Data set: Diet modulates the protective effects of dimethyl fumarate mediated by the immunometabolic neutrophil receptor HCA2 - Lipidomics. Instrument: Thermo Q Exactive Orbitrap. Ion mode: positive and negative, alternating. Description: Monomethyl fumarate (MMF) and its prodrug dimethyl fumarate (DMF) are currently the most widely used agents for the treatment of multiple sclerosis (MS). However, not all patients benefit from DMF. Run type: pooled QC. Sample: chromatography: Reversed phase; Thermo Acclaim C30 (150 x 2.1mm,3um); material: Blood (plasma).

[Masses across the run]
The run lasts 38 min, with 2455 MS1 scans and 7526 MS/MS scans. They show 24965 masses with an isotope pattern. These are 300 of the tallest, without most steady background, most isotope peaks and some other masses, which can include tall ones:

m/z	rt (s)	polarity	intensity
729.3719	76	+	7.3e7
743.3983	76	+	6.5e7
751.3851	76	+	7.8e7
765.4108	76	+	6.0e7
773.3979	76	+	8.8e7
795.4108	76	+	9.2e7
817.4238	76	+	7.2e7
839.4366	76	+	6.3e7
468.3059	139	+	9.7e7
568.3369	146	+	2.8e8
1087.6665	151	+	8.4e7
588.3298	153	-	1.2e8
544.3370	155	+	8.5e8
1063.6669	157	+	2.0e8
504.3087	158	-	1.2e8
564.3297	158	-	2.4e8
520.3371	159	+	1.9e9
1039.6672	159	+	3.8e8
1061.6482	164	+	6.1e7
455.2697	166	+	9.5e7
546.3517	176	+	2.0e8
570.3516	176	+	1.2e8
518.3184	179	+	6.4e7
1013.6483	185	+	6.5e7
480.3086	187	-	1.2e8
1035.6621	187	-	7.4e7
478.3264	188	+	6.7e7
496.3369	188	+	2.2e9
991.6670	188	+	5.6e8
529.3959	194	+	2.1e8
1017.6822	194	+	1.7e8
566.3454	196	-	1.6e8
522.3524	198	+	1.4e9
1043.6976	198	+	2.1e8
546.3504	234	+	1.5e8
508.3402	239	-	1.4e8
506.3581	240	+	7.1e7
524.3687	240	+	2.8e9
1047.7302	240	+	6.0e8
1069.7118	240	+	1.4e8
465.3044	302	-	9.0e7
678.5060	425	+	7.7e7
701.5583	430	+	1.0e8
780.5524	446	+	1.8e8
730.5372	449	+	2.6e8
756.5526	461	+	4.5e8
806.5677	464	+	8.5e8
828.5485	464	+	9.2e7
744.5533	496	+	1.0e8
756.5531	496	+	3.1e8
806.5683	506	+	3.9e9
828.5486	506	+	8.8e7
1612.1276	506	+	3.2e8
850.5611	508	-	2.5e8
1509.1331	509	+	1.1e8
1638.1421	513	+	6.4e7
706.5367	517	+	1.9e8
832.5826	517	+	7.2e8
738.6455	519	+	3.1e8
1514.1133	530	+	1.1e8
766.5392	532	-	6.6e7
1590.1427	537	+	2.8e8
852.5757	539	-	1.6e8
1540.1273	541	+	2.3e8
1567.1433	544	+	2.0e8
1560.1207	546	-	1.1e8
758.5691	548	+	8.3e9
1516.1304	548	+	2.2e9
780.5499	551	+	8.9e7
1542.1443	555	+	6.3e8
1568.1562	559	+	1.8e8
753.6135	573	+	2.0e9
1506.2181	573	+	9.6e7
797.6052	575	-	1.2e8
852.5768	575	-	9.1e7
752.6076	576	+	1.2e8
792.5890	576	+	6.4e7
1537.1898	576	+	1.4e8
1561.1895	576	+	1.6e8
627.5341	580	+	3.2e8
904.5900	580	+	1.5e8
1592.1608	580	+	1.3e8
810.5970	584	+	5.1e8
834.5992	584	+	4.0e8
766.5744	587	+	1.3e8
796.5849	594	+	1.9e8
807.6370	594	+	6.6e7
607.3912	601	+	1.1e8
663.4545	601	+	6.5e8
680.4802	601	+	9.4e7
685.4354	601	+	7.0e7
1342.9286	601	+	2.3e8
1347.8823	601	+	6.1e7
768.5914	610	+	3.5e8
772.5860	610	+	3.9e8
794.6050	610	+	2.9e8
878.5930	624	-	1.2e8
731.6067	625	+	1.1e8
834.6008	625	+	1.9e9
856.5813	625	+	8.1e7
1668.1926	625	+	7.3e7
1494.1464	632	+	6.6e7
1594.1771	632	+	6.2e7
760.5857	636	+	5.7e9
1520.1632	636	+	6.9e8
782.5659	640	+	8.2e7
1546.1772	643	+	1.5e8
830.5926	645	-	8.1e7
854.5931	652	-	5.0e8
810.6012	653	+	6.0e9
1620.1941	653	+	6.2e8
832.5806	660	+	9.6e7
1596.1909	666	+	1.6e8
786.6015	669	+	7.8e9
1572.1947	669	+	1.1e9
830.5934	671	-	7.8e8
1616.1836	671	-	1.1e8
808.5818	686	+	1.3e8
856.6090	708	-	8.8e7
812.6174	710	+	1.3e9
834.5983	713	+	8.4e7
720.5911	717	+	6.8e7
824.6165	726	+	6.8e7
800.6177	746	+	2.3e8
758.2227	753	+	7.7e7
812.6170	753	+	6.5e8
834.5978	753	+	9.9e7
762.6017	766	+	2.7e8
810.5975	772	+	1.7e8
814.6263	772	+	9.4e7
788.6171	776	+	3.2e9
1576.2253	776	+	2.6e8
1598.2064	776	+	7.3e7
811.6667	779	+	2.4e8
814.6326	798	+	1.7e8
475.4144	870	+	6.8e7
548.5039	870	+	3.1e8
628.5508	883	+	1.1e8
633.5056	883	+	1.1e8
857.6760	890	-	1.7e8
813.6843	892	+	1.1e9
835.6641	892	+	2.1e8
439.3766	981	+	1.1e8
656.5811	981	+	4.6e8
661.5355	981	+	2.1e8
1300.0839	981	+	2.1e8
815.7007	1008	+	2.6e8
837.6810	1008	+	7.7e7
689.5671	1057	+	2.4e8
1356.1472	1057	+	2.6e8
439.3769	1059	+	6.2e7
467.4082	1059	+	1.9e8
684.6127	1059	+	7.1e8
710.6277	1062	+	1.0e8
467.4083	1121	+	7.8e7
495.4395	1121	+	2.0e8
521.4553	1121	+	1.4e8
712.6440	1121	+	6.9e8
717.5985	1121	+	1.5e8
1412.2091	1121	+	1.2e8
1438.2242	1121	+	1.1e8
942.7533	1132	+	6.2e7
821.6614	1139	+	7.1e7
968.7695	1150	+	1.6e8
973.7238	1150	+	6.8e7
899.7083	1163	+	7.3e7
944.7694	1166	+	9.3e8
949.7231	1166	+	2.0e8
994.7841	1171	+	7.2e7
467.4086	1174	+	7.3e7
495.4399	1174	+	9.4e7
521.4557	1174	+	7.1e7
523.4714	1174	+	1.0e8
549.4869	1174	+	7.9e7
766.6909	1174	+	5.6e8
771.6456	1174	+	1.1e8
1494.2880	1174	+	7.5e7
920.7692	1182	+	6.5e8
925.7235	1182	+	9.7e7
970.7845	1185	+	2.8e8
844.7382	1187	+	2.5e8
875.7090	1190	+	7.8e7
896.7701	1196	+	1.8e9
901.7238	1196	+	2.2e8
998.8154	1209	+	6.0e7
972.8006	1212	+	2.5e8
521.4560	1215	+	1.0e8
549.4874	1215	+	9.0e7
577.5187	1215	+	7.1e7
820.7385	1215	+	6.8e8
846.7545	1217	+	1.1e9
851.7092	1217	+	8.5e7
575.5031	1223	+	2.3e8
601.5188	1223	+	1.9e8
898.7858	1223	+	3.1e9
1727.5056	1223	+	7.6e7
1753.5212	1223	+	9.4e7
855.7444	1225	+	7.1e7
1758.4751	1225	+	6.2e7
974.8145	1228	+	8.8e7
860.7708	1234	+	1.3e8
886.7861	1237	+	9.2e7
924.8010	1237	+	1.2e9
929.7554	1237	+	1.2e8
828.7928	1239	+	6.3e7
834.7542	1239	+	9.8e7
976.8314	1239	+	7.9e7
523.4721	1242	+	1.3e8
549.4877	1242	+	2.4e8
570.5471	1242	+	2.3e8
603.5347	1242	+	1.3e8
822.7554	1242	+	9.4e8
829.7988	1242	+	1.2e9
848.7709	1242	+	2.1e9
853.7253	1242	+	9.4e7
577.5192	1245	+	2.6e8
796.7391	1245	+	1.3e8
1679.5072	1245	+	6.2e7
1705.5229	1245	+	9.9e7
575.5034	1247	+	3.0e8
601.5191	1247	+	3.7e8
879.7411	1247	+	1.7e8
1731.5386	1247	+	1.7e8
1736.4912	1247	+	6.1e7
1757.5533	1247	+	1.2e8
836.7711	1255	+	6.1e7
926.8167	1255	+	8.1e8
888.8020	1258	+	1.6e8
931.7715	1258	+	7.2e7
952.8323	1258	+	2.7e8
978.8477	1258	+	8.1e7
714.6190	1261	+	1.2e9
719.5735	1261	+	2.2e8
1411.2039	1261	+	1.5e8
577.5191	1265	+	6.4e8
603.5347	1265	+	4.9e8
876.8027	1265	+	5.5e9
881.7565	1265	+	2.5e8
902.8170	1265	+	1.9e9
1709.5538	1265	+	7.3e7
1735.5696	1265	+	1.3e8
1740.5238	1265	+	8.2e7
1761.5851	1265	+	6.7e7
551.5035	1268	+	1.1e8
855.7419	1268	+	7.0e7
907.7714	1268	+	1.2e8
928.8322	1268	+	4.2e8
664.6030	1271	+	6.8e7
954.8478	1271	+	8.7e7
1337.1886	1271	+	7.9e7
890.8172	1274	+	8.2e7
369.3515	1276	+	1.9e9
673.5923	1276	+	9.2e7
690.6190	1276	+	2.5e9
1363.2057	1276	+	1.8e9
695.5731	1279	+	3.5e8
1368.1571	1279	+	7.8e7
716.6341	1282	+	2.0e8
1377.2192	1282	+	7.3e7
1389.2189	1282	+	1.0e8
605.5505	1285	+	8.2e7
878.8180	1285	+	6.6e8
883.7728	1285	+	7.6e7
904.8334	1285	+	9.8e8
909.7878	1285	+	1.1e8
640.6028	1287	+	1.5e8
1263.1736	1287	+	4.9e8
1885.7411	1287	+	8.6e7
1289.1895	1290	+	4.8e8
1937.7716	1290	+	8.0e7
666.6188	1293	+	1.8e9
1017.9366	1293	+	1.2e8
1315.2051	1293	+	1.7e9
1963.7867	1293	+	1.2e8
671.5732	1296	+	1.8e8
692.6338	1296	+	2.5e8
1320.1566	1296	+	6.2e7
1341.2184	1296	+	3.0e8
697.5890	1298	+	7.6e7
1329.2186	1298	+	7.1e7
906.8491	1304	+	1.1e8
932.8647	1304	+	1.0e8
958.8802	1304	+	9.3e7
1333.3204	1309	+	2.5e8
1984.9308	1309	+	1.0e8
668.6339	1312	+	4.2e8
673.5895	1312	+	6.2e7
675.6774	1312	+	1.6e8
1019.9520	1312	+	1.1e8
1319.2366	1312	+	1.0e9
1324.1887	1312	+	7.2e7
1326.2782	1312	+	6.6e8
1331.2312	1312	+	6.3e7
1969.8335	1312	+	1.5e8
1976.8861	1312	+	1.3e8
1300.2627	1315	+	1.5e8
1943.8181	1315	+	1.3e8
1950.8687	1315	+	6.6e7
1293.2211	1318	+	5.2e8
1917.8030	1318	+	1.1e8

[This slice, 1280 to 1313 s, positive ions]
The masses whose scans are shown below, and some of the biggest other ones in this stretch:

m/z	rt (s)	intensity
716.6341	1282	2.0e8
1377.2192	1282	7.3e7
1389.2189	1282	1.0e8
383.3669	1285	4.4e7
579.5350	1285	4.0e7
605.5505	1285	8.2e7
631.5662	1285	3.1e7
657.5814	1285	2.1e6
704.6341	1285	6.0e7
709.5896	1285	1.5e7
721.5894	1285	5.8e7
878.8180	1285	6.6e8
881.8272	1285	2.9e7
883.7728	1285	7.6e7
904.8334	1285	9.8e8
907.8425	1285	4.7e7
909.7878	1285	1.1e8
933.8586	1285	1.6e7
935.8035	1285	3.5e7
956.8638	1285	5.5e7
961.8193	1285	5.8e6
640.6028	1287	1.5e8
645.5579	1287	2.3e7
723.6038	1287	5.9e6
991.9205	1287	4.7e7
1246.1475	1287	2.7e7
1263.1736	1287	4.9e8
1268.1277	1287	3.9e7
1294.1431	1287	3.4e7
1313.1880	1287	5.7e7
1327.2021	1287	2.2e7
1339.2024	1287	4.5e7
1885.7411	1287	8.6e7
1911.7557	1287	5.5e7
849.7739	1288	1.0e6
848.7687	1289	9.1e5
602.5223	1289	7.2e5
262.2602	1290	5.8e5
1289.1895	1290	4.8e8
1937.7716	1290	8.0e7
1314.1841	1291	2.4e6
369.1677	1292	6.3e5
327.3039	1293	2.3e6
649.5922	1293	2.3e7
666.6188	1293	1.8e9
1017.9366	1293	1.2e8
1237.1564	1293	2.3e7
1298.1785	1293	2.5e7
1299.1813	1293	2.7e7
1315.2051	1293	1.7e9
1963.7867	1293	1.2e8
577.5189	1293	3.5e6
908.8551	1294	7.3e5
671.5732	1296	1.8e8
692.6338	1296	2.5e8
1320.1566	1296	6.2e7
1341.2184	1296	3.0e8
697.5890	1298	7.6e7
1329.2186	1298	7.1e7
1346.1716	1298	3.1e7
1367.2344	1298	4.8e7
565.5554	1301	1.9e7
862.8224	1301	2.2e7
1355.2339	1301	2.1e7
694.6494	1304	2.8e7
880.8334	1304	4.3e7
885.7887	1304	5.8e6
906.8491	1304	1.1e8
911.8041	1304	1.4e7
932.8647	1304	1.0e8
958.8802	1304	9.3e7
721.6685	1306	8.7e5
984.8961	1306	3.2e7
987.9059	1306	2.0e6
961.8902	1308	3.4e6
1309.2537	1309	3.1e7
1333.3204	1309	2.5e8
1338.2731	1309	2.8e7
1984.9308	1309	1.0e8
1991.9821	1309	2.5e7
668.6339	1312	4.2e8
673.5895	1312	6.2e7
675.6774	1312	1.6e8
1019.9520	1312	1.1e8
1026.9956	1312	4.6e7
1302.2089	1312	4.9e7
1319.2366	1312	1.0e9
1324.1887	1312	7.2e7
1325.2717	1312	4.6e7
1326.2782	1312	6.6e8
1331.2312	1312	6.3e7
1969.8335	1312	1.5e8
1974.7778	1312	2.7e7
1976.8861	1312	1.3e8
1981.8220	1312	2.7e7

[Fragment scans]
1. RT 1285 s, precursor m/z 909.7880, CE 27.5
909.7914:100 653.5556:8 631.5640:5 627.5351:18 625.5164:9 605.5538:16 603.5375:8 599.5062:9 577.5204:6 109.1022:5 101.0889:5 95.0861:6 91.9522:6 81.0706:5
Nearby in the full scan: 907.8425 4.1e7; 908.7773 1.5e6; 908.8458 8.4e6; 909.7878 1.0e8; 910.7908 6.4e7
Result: C57H106NaO6+; most likely C57H106O6 as [M+Na]+. No structure assigned. Confidence 0.87. Likely class: Glycerolipids.
Peaks:
m/z 81.0706 C6H9+
m/z 95.0861 C7H11+
m/z 109.1022 C8H13+
m/z 625.5164 C39H70NaO4+
m/z 909.7914 precursor

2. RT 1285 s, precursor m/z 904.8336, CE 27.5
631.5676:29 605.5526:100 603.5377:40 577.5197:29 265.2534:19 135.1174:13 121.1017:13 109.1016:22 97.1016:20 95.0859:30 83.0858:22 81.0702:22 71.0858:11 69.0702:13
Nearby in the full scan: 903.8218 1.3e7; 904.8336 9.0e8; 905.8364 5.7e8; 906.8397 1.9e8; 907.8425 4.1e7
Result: Comes out with scan 1, and the two masses fit one molecule, C57H106O6, as [M+Na]+ there and [M+NH4]+ here. triacylglycerol; TG 54:2; C57H106O6; [M+NH4]+.
Peaks:
m/z 69.0702 C5H9+
m/z 71.0858 C5H11+
m/z 81.0702 C6H9+
m/z 83.0858 C6H11+
m/z 95.0859 C7H11+
m/z 97.1016 C7H13+
m/z 109.1016 C8H13+
m/z 121.1017 C9H13+
m/z 135.1174 C10H15+
m/z 265.2534 C18H33O+
m/z 577.5197 C37H69O4+
m/z 603.5377 C39H71O4+
m/z 605.5526 C39H73O4+
m/z 631.5676 C41H75O4+

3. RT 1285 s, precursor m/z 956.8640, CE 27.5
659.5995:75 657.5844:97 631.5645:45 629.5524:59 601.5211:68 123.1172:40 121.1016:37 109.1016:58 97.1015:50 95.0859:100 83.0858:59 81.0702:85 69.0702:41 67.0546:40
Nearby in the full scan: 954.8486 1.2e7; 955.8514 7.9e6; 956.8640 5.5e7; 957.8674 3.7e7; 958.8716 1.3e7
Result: triacylglycerol; TG 58:4; C61H110O6; [M+NH4]+. Only the total of carbons and double bonds is known.
Peaks:
m/z 67.0546 C5H7+
m/z 69.0702 C5H9+
m/z 81.0702 C6H9+
m/z 83.0858 C6H11+
m/z 95.0859 C7H11+
m/z 97.1015 C7H13+
m/z 109.1016 C8H13+
m/z 121.1016 C9H13+
m/z 123.1172 C9H15+
m/z 601.5211 C39H69O4+
m/z 629.5524 C41H73O4+
m/z 631.5645 C41H75O4+
m/z 657.5844 C43H77O4+
m/z 659.5995 C43H79O4+

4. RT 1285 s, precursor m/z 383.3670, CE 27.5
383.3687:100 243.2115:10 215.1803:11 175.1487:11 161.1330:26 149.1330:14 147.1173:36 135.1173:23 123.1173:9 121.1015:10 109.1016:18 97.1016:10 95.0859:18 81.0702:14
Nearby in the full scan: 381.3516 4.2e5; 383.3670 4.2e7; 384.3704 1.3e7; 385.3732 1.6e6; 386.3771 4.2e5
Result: Composition C28H47+; not identified further. Confidence 1.00. Likely class: Steroids and steroid derivatives.
Peaks:
m/z 81.0702 C6H9+
m/z 95.0859 C7H11+
m/z 97.1016 C7H13+
m/z 109.1016 C8H13+
m/z 121.1015 C9H13+
m/z 123.1173 C9H15+
m/z 135.1173 C10H15+
m/z 147.1173 C11H15+
m/z 149.1330 C11H17+
m/z 161.1330 C12H17+
m/z 175.1487 C13H19+
m/z 215.1803 C16H23+
m/z 243.2115 C18H27+
m/z 383.3687 precursor

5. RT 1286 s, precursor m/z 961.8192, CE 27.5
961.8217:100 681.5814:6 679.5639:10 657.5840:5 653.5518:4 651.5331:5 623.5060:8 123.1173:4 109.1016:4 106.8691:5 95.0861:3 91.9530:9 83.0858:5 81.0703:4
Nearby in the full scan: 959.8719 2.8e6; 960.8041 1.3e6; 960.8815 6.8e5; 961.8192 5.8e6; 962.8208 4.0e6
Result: Comes out with scan 3, and together they fit one molecule, C61H110O6, as [M+NH4]+ there and [M+Na]+ here. The ion is then C61H110NaO6+.
Peaks:
m/z 81.0703 C6H9+
m/z 83.0858 C6H11+
m/z 95.0861 C7H11+
m/z 109.1016 C8H13+
m/z 123.1173 C9H15+
m/z 961.8217 precursor

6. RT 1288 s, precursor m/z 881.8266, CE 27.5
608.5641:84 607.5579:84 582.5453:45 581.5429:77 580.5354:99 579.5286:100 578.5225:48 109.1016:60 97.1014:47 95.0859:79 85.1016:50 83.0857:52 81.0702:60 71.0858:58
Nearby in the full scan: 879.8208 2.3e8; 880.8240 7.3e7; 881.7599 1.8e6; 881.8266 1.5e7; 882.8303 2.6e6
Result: Composition C54H109N2O6+; not identified further. This ion alone may not settle the call. Confidence 0.94.
Peaks:
m/z 71.0858 C5H11+
m/z 81.0702 C6H9+
m/z 83.0857 C6H11+
m/z 85.1016 C6H13+
m/z 95.0859 C7H11+
m/z 97.1014 C7H13+
m/z 109.1016 C8H13+
m/z 580.5354 C36H70NO4+
m/z 582.5453 C36H72NO4+
m/z 608.5641 C38H74NO4+

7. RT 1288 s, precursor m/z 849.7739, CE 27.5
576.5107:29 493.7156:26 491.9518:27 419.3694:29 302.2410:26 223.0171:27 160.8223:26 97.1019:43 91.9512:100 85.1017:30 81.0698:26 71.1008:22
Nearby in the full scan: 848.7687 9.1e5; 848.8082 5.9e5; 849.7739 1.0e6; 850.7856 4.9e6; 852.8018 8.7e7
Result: Composition C53H102NO6+; not identified further. The selected precursor is its M+1 isotope peak.

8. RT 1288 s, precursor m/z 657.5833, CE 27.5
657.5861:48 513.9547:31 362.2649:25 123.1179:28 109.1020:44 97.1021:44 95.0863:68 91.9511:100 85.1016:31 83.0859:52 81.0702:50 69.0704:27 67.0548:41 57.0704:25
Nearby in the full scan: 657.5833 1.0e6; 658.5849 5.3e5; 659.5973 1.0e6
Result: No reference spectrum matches. No confident formula. Small ions: 123.1179 C9H15+, 109.1020 C8H13+, 97.1021 C7H13+, 95.0863 C7H11+, 85.1016 C6H13+, 83.0859 C6H11+, 81.0702 C6H9+, 69.0704 C5H9+, 67.0548 C5H7+, 57.0704 C4H9+.

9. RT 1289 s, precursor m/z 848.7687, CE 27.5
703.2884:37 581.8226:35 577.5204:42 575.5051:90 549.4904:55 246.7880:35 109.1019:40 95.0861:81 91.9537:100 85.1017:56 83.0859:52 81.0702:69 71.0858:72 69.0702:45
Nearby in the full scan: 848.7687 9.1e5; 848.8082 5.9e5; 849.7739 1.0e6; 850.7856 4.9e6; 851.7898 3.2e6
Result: Composition C53H102NO6+; not identified further. Confidence 0.99. Likely class: Glycerolipids.
Peaks:
m/z 69.0702 C5H9+
m/z 71.0858 C5H11+
m/z 81.0702 C6H9+
m/z 83.0859 C6H11+
m/z 85.1017 C6H13+
m/z 95.0861 C7H11+
m/z 109.1019 C8H13+
m/z 549.4904 C35H65O4+
m/z 575.5051 C37H67O4+
m/z 577.5204 C37H69O4+

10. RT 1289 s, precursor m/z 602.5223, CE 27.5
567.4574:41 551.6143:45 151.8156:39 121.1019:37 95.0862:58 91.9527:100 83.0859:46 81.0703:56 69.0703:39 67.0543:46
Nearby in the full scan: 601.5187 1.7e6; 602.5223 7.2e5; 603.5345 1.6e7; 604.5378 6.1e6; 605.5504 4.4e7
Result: Composition C39H69O4+; not identified further. Confidence 0.96. Likely class: Glycerolipids. The selected precursor is its M+1 isotope peak.

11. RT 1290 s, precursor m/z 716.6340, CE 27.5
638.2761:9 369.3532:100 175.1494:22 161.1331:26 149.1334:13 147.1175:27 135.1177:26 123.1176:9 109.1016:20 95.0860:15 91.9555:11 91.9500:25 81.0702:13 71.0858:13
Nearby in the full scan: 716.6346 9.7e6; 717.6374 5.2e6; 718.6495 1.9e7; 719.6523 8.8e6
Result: cholesteryl ester; CE 22:5; C49H78O2; [M+NH4]+.
Peaks:
m/z 71.0858 C5H11+
m/z 81.0702 C6H9+
m/z 95.0860 C7H11+
m/z 109.1016 C8H13+
m/z 123.1176 C9H15+
m/z 135.1177 C10H15+
m/z 147.1175 C11H15+
m/z 149.1334 C11H17+
m/z 161.1331 C12H17+
m/z 175.1494 C13H19+
m/z 369.3532 C27H45+

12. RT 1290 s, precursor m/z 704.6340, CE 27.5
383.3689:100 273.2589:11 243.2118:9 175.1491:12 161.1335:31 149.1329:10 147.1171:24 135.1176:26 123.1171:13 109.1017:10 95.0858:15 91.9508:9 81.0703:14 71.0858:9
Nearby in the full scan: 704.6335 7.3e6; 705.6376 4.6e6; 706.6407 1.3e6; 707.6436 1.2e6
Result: C48H82NO2+; most likely C48H78O2 as [M+NH4]+. No structure assigned. Confidence 0.96.
Peaks:
m/z 71.0858 C5H11+
m/z 81.0703 C6H9+
m/z 95.0858 C7H11+
m/z 109.1017 C8H13+
m/z 123.1171 C9H15+
m/z 135.1176 C10H15+
m/z 147.1171 C11H15+
m/z 149.1329 C11H17+
m/z 161.1335 C12H17+
m/z 175.1491 C13H19+
m/z 243.2118 C18H27+
m/z 273.2589 C20H33+
m/z 383.3689 C28H47+
Candidates for C48H78O2 [M+NH4]+, with the chance of each:
0.11 CCCCCC=CCC=CCC=CCCCCCCC(=O)OC1CCC2(C)C(=CCC3C2CCC2(C)C(C(C)C=CC(C)C(C)C)CCC32)C1
0.04 CCC=CCC=CCC=CCC=CCCCCCC(=O)OC1CCC2(C)C(=CCC3C2CCC2(C)C(C(C)CCC(CC)C(C)C)CCC32)C1
0.85 something else

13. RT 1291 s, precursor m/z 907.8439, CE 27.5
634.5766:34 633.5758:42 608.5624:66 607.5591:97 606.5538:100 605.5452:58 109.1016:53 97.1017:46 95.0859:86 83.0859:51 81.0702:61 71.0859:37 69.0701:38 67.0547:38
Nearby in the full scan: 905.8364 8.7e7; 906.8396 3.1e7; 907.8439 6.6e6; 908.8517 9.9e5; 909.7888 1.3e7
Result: Composition C56H111N2O6+; not identified further. This ion alone may not settle the call. Confidence 0.96.
Peaks:
m/z 67.0547 C5H7+
m/z 69.0701 C5H9+
m/z 71.0859 C5H11+
m/z 81.0702 C6H9+
m/z 83.0859 C6H11+
m/z 95.0859 C7H11+
m/z 97.1017 C7H13+
m/z 109.1016 C8H13+
m/z 605.5452 C34H73N2O6+
m/z 608.5624 C38H74NO4+
m/z 633.5758 C36H77N2O6+
m/z 634.5766 C40H76NO4+

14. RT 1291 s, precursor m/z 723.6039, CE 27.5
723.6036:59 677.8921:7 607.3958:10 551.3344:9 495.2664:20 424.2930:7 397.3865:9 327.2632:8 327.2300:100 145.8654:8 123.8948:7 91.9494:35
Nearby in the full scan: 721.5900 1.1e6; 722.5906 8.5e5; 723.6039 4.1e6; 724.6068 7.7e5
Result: [M+Na]+ of C49H80O2; probably SE 29:1/20:4, CCC=CCC=CCC=CCC=CCCCCCCC(=O)OC1CCC2(C)C(=CCC3C2CCC2(C)C(C(C)CCC(CC)C(C)C)CCC32)C1 or a near isomer. Confidence 0.74. Likely class: Steroids and steroid derivatives. This ion alone may not settle the call.
Peaks:
m/z 327.2300 C20H32NaO2+
m/z 397.3865 C29H49+
m/z 723.6036 precursor

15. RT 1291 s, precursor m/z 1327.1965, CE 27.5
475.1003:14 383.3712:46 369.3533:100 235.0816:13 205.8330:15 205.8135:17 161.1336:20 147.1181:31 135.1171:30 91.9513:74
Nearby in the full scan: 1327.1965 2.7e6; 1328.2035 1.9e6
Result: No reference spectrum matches. No confident formula. Small ions: 161.1336 C12H17+, 147.1181 C11H15+, 135.1171 C10H15+.

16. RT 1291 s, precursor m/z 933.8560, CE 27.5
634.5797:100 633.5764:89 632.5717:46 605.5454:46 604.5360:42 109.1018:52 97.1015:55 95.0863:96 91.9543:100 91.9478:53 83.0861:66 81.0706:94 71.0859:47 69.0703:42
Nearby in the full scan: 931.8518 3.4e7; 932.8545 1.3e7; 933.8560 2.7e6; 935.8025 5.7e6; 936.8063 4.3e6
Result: Best ion formula, uncertain: C58H113N2O6+. This ion alone may not settle the call. Confidence 0.88.
Peaks:
m/z 69.0703 C5H9+
m/z 71.0859 C5H11+
m/z 81.0706 C6H9+
m/z 83.0861 C6H11+
m/z 95.0863 C7H11+
m/z 97.1015 C7H13+
m/z 109.1018 C8H13+
m/z 604.5360 C38H70NO4+
m/z 605.5454 C34H73N2O6+
m/z 633.5764 C36H77N2O6+
m/z 634.5797 C40H76NO4+

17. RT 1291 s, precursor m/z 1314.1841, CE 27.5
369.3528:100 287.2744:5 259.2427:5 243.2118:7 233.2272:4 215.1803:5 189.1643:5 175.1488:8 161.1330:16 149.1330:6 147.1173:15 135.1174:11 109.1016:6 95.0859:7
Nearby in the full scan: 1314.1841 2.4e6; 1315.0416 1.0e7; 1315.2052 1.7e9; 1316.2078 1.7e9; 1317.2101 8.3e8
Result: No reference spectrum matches. No confident formula. Small ions: 161.1330 C12H17+, 149.1330 C11H17+, 147.1173 C11H15+, 135.1174 C10H15+, 109.1016 C8H13+, 95.0859 C7H11+.

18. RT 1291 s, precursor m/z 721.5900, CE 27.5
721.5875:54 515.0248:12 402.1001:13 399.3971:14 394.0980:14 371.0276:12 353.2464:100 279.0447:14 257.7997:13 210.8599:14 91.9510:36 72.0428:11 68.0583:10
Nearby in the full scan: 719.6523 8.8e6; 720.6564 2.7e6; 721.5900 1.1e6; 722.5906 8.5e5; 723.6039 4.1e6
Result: Comes out with scan 11, and together they fit one molecule, C49H78O2, as [M+NH4]+ there and [M+Na]+ here. The ion is then C49H78NaO2+.

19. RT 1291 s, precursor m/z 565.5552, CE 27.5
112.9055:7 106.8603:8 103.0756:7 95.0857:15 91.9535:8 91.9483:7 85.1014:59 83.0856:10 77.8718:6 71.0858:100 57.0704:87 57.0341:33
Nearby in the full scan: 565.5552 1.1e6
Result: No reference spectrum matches. Ranked ion formulas (unconfirmed): C37H73O3+ 0.81. If right, neutral C37H72O3, [M+H]+. If C37H73O3+: peaks explained: 103.0756 C5H11O2+, 95.0857 C7H11+, 85.1014 C6H13+, 83.0856 C6H11+, 71.0858 C5H11+, 57.0704 C4H9+, 57.0341 C3H5O+.

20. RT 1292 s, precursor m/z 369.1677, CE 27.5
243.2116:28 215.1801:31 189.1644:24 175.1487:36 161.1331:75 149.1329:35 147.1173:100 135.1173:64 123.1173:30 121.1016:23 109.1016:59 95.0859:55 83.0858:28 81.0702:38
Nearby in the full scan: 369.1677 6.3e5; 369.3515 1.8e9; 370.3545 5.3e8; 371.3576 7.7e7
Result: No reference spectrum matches. No confident formula. Small ions: 161.1331 C12H17+, 149.1329 C11H17+, 147.1173 C11H15+, 135.1173 C10H15+, 123.1173 C9H15+, 121.1016 C9H13+, 109.1016 C8H13+, 95.0859 C7H11+, 83.0858 C6H11+, 81.0702 C6H9+. The spectrum may be mixed.

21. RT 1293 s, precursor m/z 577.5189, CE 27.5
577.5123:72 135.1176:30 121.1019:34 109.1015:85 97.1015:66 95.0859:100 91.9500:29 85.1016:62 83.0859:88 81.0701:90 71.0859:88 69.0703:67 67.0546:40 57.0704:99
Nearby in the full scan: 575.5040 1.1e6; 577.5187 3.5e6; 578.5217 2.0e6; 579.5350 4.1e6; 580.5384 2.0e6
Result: [M+H-H2O]+ of DG 34:1, C37H70O5; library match, given at the level the spectrum supports. Sum composition; the individual chains are not resolved. Compound class: diacylglycerol.
Peaks:
m/z 57.0704 C4H9+
m/z 67.0546 C5H7+
m/z 69.0703 C5H9+
m/z 71.0859 C5H11+
m/z 81.0701 C6H9+
m/z 83.0859 C6H11+
m/z 85.1016 C6H13+
m/z 95.0859 C7H11+
m/z 97.1015 C7H13+
m/z 109.1015 C8H13+
m/z 121.1019 C9H13+
m/z 135.1176 C10H15+

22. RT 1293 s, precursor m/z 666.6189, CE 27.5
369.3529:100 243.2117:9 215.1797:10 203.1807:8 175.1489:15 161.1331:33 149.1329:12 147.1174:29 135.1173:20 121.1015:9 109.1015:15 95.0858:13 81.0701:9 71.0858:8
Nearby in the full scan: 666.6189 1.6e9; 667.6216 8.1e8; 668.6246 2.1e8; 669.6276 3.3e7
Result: [M+NH4]+ of CE 18:2, C45H76O2 (rule-based lipid annotation).
Peaks:
m/z 71.0858 C5H11+
m/z 81.0701 C6H9+
m/z 95.0858 C7H11+
m/z 109.1015 C8H13+
m/z 121.1015 C9H13+
m/z 135.1173 C10H15+
m/z 147.1174 C11H15+
m/z 149.1329 C11H17+
m/z 161.1331 C12H17+
m/z 175.1489 C13H19+
m/z 203.1807 C15H23+
m/z 215.1797 C16H23+
m/z 243.2117 C18H27+
m/z 369.3529 C27H45+

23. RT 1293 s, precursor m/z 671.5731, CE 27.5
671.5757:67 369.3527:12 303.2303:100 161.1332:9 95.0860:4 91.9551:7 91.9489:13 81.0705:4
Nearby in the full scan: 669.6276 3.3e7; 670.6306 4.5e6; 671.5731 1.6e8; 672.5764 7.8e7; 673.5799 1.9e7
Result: Elutes with scan 22, and the two masses fit one molecule, C45H76O2, as [M+NH4]+ there and [M+Na]+ here. Tentatively the lipid CE 18:2 (C45H76O2, [M+Na]+). Confidence 0.56.
Peaks:
m/z 81.0705 C6H9+
m/z 95.0860 C7H11+
m/z 161.1332 C12H17+
m/z 303.2303 C18H32NaO2+
m/z 671.5757 precursor

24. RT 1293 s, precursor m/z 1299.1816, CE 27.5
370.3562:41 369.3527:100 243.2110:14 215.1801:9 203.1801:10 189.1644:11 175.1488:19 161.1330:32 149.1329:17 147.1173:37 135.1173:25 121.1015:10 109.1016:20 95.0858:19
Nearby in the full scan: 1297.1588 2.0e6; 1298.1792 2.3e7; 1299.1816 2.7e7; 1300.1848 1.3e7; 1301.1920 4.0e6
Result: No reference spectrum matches. No confident formula. Small ions: 161.1330 C12H17+, 149.1329 C11H17+, 147.1173 C11H15+, 135.1173 C10H15+, 121.1015 C9H13+, 109.1016 C8H13+, 95.0858 C7H11+.

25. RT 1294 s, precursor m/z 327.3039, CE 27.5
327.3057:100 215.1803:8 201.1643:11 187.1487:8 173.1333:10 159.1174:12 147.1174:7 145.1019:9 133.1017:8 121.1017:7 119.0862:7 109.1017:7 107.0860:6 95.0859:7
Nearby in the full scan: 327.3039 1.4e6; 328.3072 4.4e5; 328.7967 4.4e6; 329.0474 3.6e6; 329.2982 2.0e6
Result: Best ion formula, uncertain: C24H39+. Confidence 0.74.
Peaks:
m/z 95.0859 C7H11+
m/z 107.0860 C8H11+
m/z 109.1017 C8H13+
m/z 119.0862 C9H11+
m/z 121.1017 C9H13+
m/z 133.1017 C10H13+
m/z 145.1019 C11H13+
m/z 147.1174 C11H15+
m/z 159.1174 C12H15+
m/z 173.1333 C13H17+
m/z 187.1487 C14H19+
m/z 201.1643 C15H21+
m/z 215.1803 C16H23+
m/z 327.3057 precursor

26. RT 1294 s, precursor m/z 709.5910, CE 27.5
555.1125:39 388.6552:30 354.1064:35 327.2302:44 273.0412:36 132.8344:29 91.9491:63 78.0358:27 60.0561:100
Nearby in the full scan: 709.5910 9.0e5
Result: Elutes with scan 12, and together they fit one molecule, C48H78O2, as [M+NH4]+ there and [M+Na]+ here. So this ion is probably C48H78NaO2+.

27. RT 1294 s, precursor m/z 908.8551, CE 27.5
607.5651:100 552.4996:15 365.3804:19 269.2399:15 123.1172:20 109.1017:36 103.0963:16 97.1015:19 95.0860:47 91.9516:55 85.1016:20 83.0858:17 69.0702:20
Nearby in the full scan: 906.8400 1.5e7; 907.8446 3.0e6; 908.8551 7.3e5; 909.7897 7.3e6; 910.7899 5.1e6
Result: C57H114NO6+; most likely C57H110O6 as [M+NH4]+. No structure assigned. Confidence 0.95. Likely class: Glycerolipids.
Peaks:
m/z 69.0702 C5H9+
m/z 83.0858 C6H11+
m/z 85.1016 C6H13+
m/z 95.0860 C7H11+
m/z 97.1015 C7H13+
m/z 109.1017 C8H13+
m/z 123.1172 C9H15+
m/z 365.3804 C25H49O+
m/z 552.4996 C34H66NO4+
m/z 607.5651 C39H75O4+

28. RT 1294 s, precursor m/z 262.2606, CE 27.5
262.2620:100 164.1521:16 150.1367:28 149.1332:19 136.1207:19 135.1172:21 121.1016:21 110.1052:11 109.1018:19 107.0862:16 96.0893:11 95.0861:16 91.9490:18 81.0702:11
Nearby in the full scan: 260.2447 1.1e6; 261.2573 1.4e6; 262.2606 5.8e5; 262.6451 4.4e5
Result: Composition C19H33+; not identified further. The selected precursor is its M+1 isotope peak. Confidence 0.90.

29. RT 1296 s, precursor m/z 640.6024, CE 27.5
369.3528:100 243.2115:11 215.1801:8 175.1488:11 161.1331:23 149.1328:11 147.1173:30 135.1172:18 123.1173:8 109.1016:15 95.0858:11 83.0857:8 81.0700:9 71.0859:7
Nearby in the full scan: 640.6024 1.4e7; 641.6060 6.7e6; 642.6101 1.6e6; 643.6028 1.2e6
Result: Fragments are those of a cholesteryl ester. Mass fits CE 16:1, C43H74O2, as [M+NH4]+.
Peaks:
m/z 71.0859 C5H11+
m/z 81.0700 C6H9+
m/z 83.0857 C6H11+
m/z 95.0858 C7H11+
m/z 109.1016 C8H13+
m/z 123.1173 C9H15+
m/z 135.1172 C10H15+
m/z 147.1173 C11H15+
m/z 149.1328 C11H17+
m/z 161.1331 C12H17+
m/z 175.1488 C13H19+
m/z 215.1801 C16H23+
m/z 243.2115 C18H27+
m/z 369.3528 C27H45+

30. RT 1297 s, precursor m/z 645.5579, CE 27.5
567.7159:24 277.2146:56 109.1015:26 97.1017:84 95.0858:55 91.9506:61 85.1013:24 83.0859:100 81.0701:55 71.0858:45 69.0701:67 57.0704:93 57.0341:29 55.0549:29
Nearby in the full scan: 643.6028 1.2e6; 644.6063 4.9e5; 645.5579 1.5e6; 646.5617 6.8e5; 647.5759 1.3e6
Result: Appears at about the same time as scan 29, and the two masses fit one molecule, C43H74O2, as [M+NH4]+ there and [M+Na]+ here. Lipid CE 16:1 (C43H74O2, [M+Na]+); chains and positions are not fixed. This ion alone may not settle the call. Confidence 0.90.
Peaks:
m/z 55.0549 C4H7+
m/z 57.0341 C3H5O+
m/z 57.0704 C4H9+
m/z 69.0701 C5H9+
m/z 71.0858 C5H11+
m/z 81.0701 C6H9+
m/z 83.0859 C6H11+
m/z 85.1013 C6H13+
m/z 95.0858 C7H11+
m/z 97.1017 C7H13+
m/z 109.1015 C8H13+
m/z 277.2146 C16H30NaO2+

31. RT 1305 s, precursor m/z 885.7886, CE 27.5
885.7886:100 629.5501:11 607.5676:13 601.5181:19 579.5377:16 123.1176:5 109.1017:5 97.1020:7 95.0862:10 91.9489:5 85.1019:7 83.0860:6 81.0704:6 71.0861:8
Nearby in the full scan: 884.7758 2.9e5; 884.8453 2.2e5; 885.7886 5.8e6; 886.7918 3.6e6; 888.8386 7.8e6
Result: Best ion formula, uncertain: C55H106NaO6+.
Peaks:
m/z 71.0861 C5H11+
m/z 81.0704 C6H9+
m/z 83.0860 C6H11+
m/z 85.1019 C6H13+
m/z 95.0862 C7H11+
m/z 97.1020 C7H13+
m/z 109.1017 C8H13+
m/z 123.1176 C9H15+
m/z 601.5181 C37H70NaO4+
m/z 629.5501 C39H74NaO4+
m/z 885.7886 precursor

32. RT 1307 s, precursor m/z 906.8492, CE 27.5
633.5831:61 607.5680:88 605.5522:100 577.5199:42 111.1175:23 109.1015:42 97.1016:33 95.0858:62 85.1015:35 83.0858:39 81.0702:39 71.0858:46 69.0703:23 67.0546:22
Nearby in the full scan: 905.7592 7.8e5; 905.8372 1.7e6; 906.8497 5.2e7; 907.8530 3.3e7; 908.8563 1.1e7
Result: [M+NH4]+ of TG 54:1, C57H108O6 (rule-based lipid annotation).
Peaks:
m/z 67.0546 C5H7+
m/z 69.0703 C5H9+
m/z 71.0858 C5H11+
m/z 81.0702 C6H9+
m/z 83.0858 C6H11+
m/z 85.1015 C6H13+
m/z 95.0858 C7H11+
m/z 97.1016 C7H13+
m/z 109.1015 C8H13+
m/z 111.1175 C8H15+
m/z 577.5199 C37H69O4+
m/z 605.5522 C39H73O4+
m/z 607.5680 C39H75O4+
m/z 633.5831 C41H77O4+

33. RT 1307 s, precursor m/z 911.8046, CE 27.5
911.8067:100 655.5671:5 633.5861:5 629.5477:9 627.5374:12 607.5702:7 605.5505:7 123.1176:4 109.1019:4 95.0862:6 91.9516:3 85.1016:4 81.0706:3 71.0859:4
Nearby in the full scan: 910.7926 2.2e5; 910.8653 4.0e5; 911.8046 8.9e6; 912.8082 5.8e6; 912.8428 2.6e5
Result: Appears at about the same time as scan 32, and the two masses fit one molecule, C57H108O6, as [M+NH4]+ there and [M+Na]+ here. The ion is then C57H108NaO6+.
Peaks:
m/z 71.0859 C5H11+
m/z 81.0706 C6H9+
m/z 85.1016 C6H13+
m/z 95.0862 C7H11+
m/z 109.1019 C8H13+
m/z 123.1176 C9H15+
m/z 607.5702 C39H75O4+
m/z 627.5374 C39H72NaO4+
m/z 629.5477 C39H74NaO4+
m/z 655.5671 C41H76NaO4+
m/z 911.8067 precursor

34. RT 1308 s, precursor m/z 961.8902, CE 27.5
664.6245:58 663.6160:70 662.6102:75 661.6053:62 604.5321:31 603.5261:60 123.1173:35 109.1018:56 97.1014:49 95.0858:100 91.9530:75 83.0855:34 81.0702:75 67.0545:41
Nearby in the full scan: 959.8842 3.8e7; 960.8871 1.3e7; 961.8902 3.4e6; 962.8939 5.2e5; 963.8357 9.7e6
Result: Composition C60H117N2O6+; not identified further. This ion alone may not settle the call. Confidence 0.94.
Peaks:
m/z 67.0545 C5H7+
m/z 81.0702 C6H9+
m/z 83.0855 C6H11+
m/z 95.0858 C7H11+
m/z 97.1014 C7H13+
m/z 109.1018 C8H13+
m/z 123.1173 C9H15+
m/z 603.5261 C38H69NO4+•
m/z 604.5321 C38H70NO4+
m/z 661.6053 C42H79NO4+•
m/z 662.6102 C42H80NO4+
m/z 664.6245 C42H82NO4+

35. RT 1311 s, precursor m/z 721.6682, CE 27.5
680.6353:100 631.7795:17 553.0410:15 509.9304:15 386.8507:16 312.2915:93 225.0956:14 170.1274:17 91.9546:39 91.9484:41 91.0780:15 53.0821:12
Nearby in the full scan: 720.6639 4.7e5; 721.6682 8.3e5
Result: Best ion formula, uncertain: C49H86NO2+. The selected precursor is its M+1 isotope peak.

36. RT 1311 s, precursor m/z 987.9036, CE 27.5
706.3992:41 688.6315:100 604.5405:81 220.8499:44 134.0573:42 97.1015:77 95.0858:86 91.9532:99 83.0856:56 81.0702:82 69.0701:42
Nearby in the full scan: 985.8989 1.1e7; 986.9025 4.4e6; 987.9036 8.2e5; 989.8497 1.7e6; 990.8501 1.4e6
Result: Composition C62H119N2O6+; not identified further. This ion alone may not settle the call. Confidence 0.92.
Peaks:
m/z 69.0701 C5H9+
m/z 81.0702 C6H9+
m/z 83.0856 C6H11+
m/z 95.0858 C7H11+
m/z 97.1015 C7H13+

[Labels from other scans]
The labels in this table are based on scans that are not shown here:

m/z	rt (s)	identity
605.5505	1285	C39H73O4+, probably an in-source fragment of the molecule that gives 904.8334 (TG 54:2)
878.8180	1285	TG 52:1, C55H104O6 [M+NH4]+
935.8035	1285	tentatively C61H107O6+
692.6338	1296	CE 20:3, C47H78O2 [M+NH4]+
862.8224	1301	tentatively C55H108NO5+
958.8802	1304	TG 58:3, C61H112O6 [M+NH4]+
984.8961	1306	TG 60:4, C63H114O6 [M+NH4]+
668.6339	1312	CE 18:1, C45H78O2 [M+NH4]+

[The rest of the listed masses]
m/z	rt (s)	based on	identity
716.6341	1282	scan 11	CE 22:5, C49H78O2 [M+NH4]+
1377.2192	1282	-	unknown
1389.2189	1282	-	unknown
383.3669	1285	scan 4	C28H47+
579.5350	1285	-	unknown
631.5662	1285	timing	probably an in-source fragment of the molecule that gives 904.8334 (TG 54:2)
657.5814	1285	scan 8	unknown
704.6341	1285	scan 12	probably C48H78O2 [M+NH4]+
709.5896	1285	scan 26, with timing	probably [M+Na]+ of the molecule that gives 704.6341 (C48H78O2)
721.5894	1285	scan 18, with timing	probably [M+Na]+ of the molecule that gives 716.6341 (CE 22:5)
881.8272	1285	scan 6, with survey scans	probably an isotope peak of 878.8180, and not the ion that its scan alone suggests
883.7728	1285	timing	probably [M+Na]+ of the molecule that gives 878.8180 (TG 52:1)
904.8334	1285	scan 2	TG 54:2, C57H106O6 [M+NH4]+
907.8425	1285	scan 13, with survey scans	probably an isotope peak of 904.8334, and not the ion that its scan alone suggests
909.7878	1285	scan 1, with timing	probably [M+Na]+ of the molecule that gives 904.8334 (TG 54:2)
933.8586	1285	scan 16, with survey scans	probably an isotope peak of 930.8484, and not the ion that its scan alone suggests
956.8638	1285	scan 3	TG 58:4, C61H110O6 [M+NH4]+
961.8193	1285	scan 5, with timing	probably [M+Na]+ of the molecule that gives 956.8638 (TG 58:4)
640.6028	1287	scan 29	CE 16:1, C43H74O2 [M+NH4]+
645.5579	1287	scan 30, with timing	probably [M+Na]+ of the molecule that gives 640.6028 (CE 16:1)
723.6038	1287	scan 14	likely SE 29:1/20:4 or an isomer, C49H80O2 [M+Na]+
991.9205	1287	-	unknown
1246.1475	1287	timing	probably [2M+H]+ of the molecule that gives 640.6028 (CE 16:1)
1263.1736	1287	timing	probably [2M+NH4]+ of the molecule that gives 640.6028 (CE 16:1)
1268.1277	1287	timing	probably [2M+Na]+ of the molecule that gives 640.6028 (CE 16:1)
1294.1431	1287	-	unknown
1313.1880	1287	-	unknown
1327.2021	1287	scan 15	unknown
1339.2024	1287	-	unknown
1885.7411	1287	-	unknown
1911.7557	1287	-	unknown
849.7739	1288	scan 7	perhaps an isotope peak of C53H102NO6+
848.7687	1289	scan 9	C53H102NO6+
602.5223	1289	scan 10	perhaps an isotope peak of C39H69O4+
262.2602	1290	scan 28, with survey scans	probably an isotope peak of 261.2572
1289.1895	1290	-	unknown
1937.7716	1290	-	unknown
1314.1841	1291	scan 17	unknown
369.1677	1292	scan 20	unknown
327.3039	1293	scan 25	tentatively C24H39+
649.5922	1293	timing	probably [M+H]+ of the molecule that gives 666.6188 (CE 18:2)
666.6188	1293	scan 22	CE 18:2, C45H76O2 [M+NH4]+
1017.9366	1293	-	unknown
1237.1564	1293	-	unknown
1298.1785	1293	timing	probably [2M+H]+ of the molecule that gives 666.6188 (CE 18:2)
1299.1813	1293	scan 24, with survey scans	probably an isotope peak of 1298.1785
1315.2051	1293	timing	probably [2M+NH4]+ of the molecule that gives 666.6188 (CE 18:2)
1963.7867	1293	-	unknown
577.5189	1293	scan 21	putatively DG 34:1, C37H70O5 [M+H-H2O]+
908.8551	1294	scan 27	probably C57H110O6 [M+NH4]+
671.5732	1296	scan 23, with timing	probably [M+Na]+ of the molecule that gives 666.6188 (CE 18:2)
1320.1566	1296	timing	probably [2M+Na]+ of the molecule that gives 666.6188 (CE 18:2)
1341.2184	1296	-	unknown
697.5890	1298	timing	probably [M+Na]+ of the molecule that gives 692.6338 (CE 20:3)
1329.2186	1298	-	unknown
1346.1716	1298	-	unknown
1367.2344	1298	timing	probably [2M+NH4]+ of the molecule that gives 692.6338 (CE 20:3)
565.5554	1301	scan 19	unknown
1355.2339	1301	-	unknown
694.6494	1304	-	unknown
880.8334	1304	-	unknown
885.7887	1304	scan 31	tentatively C55H106NaO6+
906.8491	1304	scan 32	TG 54:1, C57H108O6 [M+NH4]+
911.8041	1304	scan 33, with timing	probably [M+Na]+ of the molecule that gives 906.8491 (TG 54:1)
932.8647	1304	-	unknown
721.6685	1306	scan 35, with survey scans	probably an isotope peak of 720.6649
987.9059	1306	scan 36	probably C62H119N2O6+
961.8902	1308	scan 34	probably C60H117N2O6+
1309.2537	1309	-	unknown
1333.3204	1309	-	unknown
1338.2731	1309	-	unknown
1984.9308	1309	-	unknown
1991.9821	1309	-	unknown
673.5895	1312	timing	probably [M+Na]+ of the molecule that gives 668.6339 (CE 18:1)
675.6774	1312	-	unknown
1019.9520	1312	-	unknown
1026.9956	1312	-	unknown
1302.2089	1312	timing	probably [2M+H]+ of the molecule that gives 668.6339 (CE 18:1)
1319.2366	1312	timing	probably [2M+NH4]+ of the molecule that gives 668.6339 (CE 18:1)
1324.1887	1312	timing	probably [2M+Na]+ of the molecule that gives 668.6339 (CE 18:1)
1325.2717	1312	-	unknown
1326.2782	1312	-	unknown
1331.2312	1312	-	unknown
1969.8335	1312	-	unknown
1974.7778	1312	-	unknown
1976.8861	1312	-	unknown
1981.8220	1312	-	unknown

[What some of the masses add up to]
- At 1282 s, 2 masses probably come from one molecule, CE 22:5 (C49H78O2): 716.6341 [M+NH4]+ and 721.5894 [M+Na]+.
- At 1285 s, 4 masses probably come from one molecule, TG 54:2 (C57H106O6): 904.8334 [M+NH4]+, 909.7878 [M+Na]+, 605.5505 fragment and 631.5662 fragment.
- At 1285 s, 2 masses probably come from one molecule, TG 58:4 (C61H110O6): 956.8638 [M+NH4]+ and 961.8193 [M+Na]+.
- At 1285 s, 2 masses probably come from one molecule, TG 52:1 (C55H104O6): 878.8180 [M+NH4]+ and 883.7728 [M+Na]+.
- At 1285 s, 2 masses probably come from one molecule, C48H78O2: 704.6341 [M+NH4]+ and 709.5896 [M+Na]+.
- At 1287 s, 5 masses probably come from one molecule, CE 16:1 (C43H74O2): 640.6028 [M+NH4]+, 645.5579 [M+Na]+, 1246.1475 [2M+H]+, 1268.1277 [2M+Na]+ and 1263.1736 [2M+NH4]+.
- At 1293 s, 6 masses probably come from one molecule, CE 18:2 (C45H76O2): 666.6188 [M+NH4]+, 649.5922 [M+H]+, 671.5732 [M+Na]+, 1298.1785 [2M+H]+, 1320.1566 [2M+Na]+ and 1315.2051 [2M+NH4]+.
- At 1296 s, 3 masses probably come from one molecule, CE 20:3 (C47H78O2): 692.6338 [M+NH4]+, 697.5890 [M+Na]+ and 1367.2344 [2M+NH4]+.
- At 1304 s, 2 masses probably come from one molecule, TG 54:1 (C57H108O6): 906.8491 [M+NH4]+ and 911.8041 [M+Na]+.
- At 1312 s, 5 masses probably come from one molecule, CE 18:1 (C45H78O2): 668.6339 [M+NH4]+, 673.5895 [M+Na]+, 1302.2089 [2M+H]+, 1324.1887 [2M+Na]+ and 1319.2366 [2M+NH4]+.